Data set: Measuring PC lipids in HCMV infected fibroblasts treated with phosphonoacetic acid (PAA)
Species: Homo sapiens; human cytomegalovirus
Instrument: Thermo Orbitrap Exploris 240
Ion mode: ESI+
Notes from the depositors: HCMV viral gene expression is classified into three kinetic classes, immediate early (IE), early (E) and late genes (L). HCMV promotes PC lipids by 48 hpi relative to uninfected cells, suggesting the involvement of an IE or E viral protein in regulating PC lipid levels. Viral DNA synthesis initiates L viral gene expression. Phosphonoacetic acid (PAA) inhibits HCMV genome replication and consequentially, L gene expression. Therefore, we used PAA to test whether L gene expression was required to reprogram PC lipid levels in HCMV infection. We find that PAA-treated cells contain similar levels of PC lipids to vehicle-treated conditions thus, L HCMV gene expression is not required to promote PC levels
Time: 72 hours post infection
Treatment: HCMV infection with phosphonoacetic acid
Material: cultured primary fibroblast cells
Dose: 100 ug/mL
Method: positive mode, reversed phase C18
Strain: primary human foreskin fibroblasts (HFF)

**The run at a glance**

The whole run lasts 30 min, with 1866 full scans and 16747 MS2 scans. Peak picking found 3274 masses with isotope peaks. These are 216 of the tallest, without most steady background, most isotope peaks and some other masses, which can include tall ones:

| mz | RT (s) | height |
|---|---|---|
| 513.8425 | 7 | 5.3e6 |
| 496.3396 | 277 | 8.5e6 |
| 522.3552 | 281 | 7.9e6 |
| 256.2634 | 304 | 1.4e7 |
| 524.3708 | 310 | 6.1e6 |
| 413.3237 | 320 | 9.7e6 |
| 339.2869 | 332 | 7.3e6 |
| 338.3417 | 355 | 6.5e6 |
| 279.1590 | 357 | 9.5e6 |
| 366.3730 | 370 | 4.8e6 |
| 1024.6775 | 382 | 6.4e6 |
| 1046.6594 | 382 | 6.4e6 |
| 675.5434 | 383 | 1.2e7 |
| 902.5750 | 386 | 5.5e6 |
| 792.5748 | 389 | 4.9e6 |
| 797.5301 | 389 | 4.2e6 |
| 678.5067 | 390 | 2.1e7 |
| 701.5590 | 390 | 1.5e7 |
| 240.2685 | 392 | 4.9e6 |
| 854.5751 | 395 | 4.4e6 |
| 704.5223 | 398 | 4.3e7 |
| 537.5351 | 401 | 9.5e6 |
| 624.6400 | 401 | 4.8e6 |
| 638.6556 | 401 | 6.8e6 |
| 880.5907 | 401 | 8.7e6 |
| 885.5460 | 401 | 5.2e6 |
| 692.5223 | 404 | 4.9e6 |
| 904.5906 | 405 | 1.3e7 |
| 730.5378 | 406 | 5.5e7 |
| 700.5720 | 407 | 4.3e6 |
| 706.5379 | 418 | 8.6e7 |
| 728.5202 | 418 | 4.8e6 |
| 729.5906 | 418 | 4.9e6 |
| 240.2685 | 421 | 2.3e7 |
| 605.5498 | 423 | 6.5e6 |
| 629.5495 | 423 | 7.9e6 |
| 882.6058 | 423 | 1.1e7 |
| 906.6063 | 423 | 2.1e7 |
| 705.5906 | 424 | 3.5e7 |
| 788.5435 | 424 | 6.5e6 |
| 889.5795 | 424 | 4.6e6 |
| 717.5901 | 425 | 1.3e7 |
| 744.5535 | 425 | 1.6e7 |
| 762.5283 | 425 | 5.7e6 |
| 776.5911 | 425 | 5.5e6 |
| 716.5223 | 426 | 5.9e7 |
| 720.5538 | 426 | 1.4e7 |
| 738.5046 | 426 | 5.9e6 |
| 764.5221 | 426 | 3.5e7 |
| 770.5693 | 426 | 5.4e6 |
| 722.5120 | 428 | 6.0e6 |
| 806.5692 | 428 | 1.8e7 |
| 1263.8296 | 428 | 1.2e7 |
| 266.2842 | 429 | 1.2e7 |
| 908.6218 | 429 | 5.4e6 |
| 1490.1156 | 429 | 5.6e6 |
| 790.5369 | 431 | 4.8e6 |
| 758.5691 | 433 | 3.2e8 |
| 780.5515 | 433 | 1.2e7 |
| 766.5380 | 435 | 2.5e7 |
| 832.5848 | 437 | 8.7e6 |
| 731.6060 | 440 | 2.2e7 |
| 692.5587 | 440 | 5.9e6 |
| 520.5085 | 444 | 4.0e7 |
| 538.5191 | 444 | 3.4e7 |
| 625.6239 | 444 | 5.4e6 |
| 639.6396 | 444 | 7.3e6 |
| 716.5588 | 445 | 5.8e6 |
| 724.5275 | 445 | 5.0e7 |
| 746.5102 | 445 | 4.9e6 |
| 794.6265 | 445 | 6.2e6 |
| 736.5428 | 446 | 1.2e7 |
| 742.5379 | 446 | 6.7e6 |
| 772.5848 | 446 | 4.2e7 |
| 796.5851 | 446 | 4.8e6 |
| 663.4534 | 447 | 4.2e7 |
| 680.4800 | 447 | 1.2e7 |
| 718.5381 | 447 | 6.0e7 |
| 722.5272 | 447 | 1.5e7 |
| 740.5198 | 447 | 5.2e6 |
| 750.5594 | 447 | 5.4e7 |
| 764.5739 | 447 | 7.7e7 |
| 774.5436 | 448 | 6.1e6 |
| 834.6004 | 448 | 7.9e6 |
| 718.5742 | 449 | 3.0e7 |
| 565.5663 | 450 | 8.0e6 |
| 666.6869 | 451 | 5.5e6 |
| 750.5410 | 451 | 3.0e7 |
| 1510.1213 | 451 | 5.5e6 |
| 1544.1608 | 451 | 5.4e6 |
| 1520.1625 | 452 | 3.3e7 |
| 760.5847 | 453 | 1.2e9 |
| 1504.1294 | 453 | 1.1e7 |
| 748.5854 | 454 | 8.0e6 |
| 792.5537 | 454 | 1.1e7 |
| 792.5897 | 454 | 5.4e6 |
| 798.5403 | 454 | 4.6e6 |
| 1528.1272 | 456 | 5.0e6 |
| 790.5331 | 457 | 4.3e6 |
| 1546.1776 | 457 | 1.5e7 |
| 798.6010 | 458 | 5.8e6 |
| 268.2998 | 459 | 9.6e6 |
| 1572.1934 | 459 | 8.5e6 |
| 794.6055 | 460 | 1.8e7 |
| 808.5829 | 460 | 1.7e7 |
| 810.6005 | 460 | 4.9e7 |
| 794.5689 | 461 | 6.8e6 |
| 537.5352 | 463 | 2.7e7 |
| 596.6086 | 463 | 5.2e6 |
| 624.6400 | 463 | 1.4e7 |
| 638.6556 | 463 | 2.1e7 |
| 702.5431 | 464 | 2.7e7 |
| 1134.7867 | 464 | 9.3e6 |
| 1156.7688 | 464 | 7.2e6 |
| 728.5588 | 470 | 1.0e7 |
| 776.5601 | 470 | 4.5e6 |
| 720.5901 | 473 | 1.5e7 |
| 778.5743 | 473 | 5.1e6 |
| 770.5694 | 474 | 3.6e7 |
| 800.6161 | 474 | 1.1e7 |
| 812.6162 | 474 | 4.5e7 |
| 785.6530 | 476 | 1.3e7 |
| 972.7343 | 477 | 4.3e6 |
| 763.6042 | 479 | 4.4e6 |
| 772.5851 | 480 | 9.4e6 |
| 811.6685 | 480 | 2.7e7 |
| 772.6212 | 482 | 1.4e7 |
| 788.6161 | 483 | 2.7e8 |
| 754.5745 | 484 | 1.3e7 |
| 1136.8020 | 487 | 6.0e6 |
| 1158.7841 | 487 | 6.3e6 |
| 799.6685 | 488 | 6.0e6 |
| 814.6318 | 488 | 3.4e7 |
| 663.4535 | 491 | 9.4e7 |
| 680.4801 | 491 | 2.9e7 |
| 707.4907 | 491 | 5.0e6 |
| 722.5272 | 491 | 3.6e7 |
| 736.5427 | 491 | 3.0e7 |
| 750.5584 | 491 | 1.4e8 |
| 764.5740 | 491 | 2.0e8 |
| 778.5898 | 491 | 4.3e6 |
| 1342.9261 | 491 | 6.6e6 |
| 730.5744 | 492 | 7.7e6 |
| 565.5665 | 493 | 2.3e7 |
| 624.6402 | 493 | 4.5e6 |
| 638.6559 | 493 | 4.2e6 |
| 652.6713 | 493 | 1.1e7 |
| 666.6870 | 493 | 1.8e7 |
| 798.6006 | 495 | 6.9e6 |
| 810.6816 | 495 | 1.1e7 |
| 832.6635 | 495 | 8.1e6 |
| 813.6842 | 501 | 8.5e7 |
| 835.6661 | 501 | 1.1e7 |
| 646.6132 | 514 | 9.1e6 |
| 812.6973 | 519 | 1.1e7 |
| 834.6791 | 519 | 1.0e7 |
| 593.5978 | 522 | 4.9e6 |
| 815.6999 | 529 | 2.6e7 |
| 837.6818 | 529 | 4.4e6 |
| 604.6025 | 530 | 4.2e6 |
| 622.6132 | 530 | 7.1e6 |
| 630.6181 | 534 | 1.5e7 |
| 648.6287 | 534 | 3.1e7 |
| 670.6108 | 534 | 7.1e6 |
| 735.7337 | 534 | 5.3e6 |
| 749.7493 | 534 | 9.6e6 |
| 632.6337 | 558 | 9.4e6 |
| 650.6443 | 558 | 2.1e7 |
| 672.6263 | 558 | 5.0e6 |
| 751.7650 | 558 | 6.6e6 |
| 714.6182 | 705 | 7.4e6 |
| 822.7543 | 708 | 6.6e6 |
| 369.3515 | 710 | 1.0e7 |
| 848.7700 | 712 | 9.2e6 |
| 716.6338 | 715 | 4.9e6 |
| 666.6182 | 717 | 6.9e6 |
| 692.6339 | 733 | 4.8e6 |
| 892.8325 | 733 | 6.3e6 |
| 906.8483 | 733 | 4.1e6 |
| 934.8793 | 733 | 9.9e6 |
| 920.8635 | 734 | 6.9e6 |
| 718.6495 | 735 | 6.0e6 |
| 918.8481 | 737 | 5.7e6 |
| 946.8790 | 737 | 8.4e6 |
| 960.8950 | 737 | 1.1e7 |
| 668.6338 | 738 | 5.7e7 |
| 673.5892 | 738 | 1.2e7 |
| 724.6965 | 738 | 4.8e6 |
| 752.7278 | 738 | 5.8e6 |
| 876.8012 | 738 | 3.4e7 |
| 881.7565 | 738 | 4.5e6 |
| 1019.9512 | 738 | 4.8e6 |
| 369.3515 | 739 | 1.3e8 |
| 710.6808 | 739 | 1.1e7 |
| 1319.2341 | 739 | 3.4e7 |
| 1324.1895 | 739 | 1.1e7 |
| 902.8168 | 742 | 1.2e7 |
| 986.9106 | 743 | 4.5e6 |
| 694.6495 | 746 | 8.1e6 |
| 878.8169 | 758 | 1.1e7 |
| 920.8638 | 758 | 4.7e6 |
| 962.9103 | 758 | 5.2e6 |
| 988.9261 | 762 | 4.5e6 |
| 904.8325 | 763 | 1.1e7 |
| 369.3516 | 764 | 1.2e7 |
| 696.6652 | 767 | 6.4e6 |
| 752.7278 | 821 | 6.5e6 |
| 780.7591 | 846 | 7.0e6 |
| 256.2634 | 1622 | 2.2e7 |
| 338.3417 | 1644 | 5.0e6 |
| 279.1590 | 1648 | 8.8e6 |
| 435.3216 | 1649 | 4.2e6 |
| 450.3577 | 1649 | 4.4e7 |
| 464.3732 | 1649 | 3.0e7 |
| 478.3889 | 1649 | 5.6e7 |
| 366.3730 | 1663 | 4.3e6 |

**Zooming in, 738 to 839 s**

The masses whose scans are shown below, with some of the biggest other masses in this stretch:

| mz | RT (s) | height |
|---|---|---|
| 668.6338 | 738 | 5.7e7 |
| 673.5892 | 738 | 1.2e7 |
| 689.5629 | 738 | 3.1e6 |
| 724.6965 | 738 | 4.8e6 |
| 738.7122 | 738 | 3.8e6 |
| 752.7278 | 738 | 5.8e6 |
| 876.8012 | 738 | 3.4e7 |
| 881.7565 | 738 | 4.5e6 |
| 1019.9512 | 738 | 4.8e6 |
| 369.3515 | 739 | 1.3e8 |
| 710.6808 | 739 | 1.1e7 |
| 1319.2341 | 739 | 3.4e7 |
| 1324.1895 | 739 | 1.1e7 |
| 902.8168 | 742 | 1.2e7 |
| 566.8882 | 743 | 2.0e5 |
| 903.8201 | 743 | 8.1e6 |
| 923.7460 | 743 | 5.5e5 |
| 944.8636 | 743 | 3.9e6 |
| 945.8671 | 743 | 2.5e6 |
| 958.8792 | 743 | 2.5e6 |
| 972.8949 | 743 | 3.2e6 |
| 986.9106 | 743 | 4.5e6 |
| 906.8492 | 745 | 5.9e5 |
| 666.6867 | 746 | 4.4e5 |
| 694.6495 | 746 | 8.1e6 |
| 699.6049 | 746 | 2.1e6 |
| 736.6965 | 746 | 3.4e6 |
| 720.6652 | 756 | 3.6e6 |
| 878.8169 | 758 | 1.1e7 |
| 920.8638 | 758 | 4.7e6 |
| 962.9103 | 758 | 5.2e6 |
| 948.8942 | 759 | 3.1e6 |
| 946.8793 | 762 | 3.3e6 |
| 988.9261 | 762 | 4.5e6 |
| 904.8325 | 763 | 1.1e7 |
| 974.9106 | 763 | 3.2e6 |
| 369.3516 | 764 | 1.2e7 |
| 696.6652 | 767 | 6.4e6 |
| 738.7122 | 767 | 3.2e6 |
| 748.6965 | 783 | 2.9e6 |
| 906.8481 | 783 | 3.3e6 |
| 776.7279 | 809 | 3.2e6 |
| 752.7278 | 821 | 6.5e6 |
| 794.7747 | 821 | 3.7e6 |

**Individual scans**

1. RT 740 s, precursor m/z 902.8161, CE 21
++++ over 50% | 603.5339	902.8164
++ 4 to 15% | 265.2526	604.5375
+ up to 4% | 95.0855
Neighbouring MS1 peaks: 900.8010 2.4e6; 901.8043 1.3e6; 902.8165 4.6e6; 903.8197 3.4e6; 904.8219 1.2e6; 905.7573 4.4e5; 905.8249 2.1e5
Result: [M+NH4]+ of TG 54:3, C57H104O6 (rule-based lipid annotation).
Peak assignments: 265.2526 C18H33O+ | 603.5339 C39H71O4+ | 902.8164 precursor

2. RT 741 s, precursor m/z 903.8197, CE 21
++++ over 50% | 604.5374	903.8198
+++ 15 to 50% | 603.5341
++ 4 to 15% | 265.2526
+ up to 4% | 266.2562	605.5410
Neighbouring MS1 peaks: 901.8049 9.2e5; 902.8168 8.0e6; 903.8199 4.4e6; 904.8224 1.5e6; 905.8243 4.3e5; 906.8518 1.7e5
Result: Composition C57H108NO6+; not identified further. The selected precursor is its M+1 isotope peak.

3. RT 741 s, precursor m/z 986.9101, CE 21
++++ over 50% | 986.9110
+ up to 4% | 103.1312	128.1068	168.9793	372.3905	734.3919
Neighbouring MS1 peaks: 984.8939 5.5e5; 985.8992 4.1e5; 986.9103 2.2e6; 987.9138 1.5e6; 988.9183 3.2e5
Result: Best ion formula, uncertain: C63H120NO6+. This scan alone may not settle the call.

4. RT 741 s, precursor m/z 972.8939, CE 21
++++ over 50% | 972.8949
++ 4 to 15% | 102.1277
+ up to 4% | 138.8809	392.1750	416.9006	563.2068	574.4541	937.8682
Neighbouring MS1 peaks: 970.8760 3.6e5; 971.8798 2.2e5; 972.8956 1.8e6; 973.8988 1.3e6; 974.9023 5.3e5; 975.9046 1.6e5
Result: Best ion formula, uncertain: C62H118NO6+. This scan alone may not settle the call.

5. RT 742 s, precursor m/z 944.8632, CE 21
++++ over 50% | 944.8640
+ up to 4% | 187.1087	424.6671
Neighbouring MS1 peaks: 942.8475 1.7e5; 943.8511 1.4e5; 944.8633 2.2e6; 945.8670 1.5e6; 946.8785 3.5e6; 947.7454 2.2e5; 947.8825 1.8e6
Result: Best ion formula, uncertain: C60H114NO6+. This scan alone may not settle the call.

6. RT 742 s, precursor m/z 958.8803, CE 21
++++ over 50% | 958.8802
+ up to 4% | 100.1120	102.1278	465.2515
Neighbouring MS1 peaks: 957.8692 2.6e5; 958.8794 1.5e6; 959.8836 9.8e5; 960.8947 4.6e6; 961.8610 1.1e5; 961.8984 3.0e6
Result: Best ion formula, uncertain: C61H116NO6+. This scan alone may not settle the call.
Peak assignments: 100.1120 C6H14N+ | 102.1278 C6H16N+ | 958.8802 precursor

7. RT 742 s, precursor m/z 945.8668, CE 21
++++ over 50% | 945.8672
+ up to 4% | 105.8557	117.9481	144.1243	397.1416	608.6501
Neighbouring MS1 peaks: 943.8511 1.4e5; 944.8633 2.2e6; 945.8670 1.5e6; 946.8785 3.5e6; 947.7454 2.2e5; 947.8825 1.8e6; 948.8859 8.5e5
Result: Best ion formula, uncertain: C60H114NO6+. The selected precursor is its M+1 isotope peak.

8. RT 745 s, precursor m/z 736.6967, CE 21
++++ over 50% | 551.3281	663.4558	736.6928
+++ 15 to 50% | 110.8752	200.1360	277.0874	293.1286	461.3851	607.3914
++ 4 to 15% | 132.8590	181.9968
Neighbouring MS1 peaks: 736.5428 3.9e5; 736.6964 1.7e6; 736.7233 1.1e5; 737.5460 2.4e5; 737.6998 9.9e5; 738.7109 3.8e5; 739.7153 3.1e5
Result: Best ion formula, uncertain: C50H90NO2+. This scan alone may not settle the call.

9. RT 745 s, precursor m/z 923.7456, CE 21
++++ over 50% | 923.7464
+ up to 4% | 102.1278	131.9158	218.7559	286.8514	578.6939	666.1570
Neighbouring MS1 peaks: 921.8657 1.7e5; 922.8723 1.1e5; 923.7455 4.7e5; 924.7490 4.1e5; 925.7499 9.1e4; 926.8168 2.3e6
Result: Appears at about the same time as scan 1, and together they fit one molecule, C57H104O6, as [M+NH4]+ there and [M+K]+ here. The ion is then C57H104KO6+.

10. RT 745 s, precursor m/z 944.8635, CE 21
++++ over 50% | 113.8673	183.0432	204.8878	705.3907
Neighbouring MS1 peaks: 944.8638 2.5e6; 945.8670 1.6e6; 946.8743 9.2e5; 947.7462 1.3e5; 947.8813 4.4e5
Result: Best ion formula, uncertain: C60H114NO6+. Much of the strong signal is not assigned to this ion.

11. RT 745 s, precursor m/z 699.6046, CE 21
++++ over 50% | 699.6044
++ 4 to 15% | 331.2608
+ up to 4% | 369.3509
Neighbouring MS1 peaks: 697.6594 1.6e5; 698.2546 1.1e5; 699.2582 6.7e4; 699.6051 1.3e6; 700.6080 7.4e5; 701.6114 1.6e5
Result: [M+Na]+ of CE 20:2, C47H80O2.
Peak assignments: 331.2608 C20H36NaO2+ | 369.3509 C27H45+ | 699.6044 precursor

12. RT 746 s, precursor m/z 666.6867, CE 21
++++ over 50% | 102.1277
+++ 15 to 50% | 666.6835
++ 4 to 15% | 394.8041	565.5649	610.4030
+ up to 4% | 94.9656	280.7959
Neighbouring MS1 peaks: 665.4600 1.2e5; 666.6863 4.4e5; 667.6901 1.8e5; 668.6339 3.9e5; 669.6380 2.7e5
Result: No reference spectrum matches. Ranked ion formulas (unconfirmed): C42H88N3O2+ 0.37.

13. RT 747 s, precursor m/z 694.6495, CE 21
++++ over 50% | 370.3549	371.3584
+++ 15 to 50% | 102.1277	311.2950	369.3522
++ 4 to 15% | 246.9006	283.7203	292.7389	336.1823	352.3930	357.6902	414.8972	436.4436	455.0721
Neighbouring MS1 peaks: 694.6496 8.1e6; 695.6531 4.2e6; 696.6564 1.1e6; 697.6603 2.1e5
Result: Appears at about the same time as scan 11, and together they fit one molecule, C47H80O2, as [M+Na]+ there and [M+NH4]+ here. So this ion is probably C47H84NO2+.

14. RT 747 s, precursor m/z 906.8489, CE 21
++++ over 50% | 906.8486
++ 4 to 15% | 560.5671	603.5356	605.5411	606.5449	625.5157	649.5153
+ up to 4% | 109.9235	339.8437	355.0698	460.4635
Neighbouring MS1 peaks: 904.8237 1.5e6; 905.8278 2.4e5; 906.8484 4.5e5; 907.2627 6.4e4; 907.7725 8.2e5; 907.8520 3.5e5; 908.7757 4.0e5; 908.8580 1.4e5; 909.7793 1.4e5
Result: Best ion formula, uncertain: C57H112NO6+.

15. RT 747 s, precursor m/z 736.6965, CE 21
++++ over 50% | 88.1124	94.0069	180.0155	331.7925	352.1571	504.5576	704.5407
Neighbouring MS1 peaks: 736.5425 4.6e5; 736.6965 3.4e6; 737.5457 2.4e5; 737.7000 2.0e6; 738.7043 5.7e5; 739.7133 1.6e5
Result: Best ion formula, uncertain: C50H90NO2+. Much of the strong signal is not assigned to this ion.

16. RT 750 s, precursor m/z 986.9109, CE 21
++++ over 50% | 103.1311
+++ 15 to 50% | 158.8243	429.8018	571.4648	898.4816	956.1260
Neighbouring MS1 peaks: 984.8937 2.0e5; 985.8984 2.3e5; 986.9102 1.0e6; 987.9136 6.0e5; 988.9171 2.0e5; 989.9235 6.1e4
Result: Best ion formula, uncertain: C63H120NO6+. Much of the strong signal is not assigned to this ion.

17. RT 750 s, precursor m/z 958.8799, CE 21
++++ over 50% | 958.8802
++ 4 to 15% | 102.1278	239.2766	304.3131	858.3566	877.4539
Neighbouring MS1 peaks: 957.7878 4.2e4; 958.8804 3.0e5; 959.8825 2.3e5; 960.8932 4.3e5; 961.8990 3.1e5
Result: Best ion formula, uncertain: C61H116NO6+. This scan alone may not settle the call.

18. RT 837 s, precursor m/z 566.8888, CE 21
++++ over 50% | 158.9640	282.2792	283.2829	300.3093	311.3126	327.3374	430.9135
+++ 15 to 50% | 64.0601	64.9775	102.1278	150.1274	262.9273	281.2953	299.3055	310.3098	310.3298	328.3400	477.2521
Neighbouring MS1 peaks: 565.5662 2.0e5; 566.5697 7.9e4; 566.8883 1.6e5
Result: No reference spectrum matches. Formula: undetermined.

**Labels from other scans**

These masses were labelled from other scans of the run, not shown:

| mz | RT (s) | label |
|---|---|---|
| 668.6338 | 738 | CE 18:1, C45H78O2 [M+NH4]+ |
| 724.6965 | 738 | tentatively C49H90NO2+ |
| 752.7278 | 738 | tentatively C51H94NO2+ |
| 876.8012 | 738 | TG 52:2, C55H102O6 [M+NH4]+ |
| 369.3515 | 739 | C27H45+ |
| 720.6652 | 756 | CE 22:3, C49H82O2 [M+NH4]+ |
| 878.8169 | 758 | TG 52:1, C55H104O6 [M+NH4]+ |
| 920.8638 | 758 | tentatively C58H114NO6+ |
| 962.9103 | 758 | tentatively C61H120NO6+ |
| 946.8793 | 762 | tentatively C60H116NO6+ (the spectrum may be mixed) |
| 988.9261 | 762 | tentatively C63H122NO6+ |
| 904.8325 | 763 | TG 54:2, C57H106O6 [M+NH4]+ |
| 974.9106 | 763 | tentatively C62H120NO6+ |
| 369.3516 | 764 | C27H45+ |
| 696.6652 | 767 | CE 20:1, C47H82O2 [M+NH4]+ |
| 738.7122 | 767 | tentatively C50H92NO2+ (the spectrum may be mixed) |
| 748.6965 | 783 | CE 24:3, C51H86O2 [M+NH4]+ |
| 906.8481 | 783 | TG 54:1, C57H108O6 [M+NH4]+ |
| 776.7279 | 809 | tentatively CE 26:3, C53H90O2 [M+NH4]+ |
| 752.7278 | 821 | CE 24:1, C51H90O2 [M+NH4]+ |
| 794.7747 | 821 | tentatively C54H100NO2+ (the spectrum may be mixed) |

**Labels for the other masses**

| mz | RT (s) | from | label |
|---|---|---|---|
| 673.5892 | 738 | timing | probably [M+Na]+ of the molecule that gives 668.6338 (CE 18:1) |
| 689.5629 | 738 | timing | probably [M+K]+ of the molecule that gives 668.6338 (CE 18:1) |
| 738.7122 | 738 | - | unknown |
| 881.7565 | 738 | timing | probably [M+Na]+ of the molecule that gives 876.8012 (TG 52:2) |
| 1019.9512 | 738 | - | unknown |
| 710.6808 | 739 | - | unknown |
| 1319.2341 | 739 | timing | probably [2M+NH4]+ of the molecule that gives 668.6338 (CE 18:1) |
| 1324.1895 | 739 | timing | probably [2M+Na]+ of the molecule that gives 668.6338 (CE 18:1) |
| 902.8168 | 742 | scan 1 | TG 54:3, C57H104O6 [M+NH4]+ |
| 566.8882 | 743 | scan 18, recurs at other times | unknown (perhaps background, or a peak's tail) |
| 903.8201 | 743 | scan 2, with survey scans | probably an isotope peak of 902.8168 |
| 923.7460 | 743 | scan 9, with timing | probably [M+K]+ of the molecule that gives 902.8168 (TG 54:3) |
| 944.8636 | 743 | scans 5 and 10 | tentatively C60H114NO6+ |
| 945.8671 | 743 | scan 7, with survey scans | probably an isotope peak of 944.8636 |
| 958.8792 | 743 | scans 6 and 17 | tentatively C61H116NO6+ |
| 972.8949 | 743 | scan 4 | tentatively C62H118NO6+ |
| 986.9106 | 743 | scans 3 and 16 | tentatively C63H120NO6+ |
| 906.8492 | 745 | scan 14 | tentatively C57H112NO6+ |
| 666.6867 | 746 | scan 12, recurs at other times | unknown (perhaps background, or a peak's tail) |
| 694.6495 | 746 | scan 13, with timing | probably [M+NH4]+ of the molecule that gives 699.6049 (CE 20:2) |
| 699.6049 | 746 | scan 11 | CE 20:2, C47H80O2 [M+Na]+ |
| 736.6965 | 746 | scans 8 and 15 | tentatively C50H90NO2+ |
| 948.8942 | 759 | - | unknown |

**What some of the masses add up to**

- At 738 s, 5 masses probably come from one molecule, CE 18:1 (C45H78O2): 668.6338 [M+NH4]+, 673.5892 [M+Na]+, 689.5629 [M+K]+, 1324.1895 [2M+Na]+ and 1319.2341 [2M+NH4]+.
- At 738 s, 2 masses probably come from one molecule, TG 52:2 (C55H102O6): 876.8012 [M+NH4]+ and 881.7565 [M+Na]+.
- At 742 s, 2 masses probably come from one molecule, TG 54:3 (C57H104O6): 902.8168 [M+NH4]+ and 923.7460 [M+K]+.
- At 746 s, 2 masses probably come from one molecule, CE 20:2 (C47H80O2): 699.6049 [M+Na]+ and 694.6495 [M+NH4]+.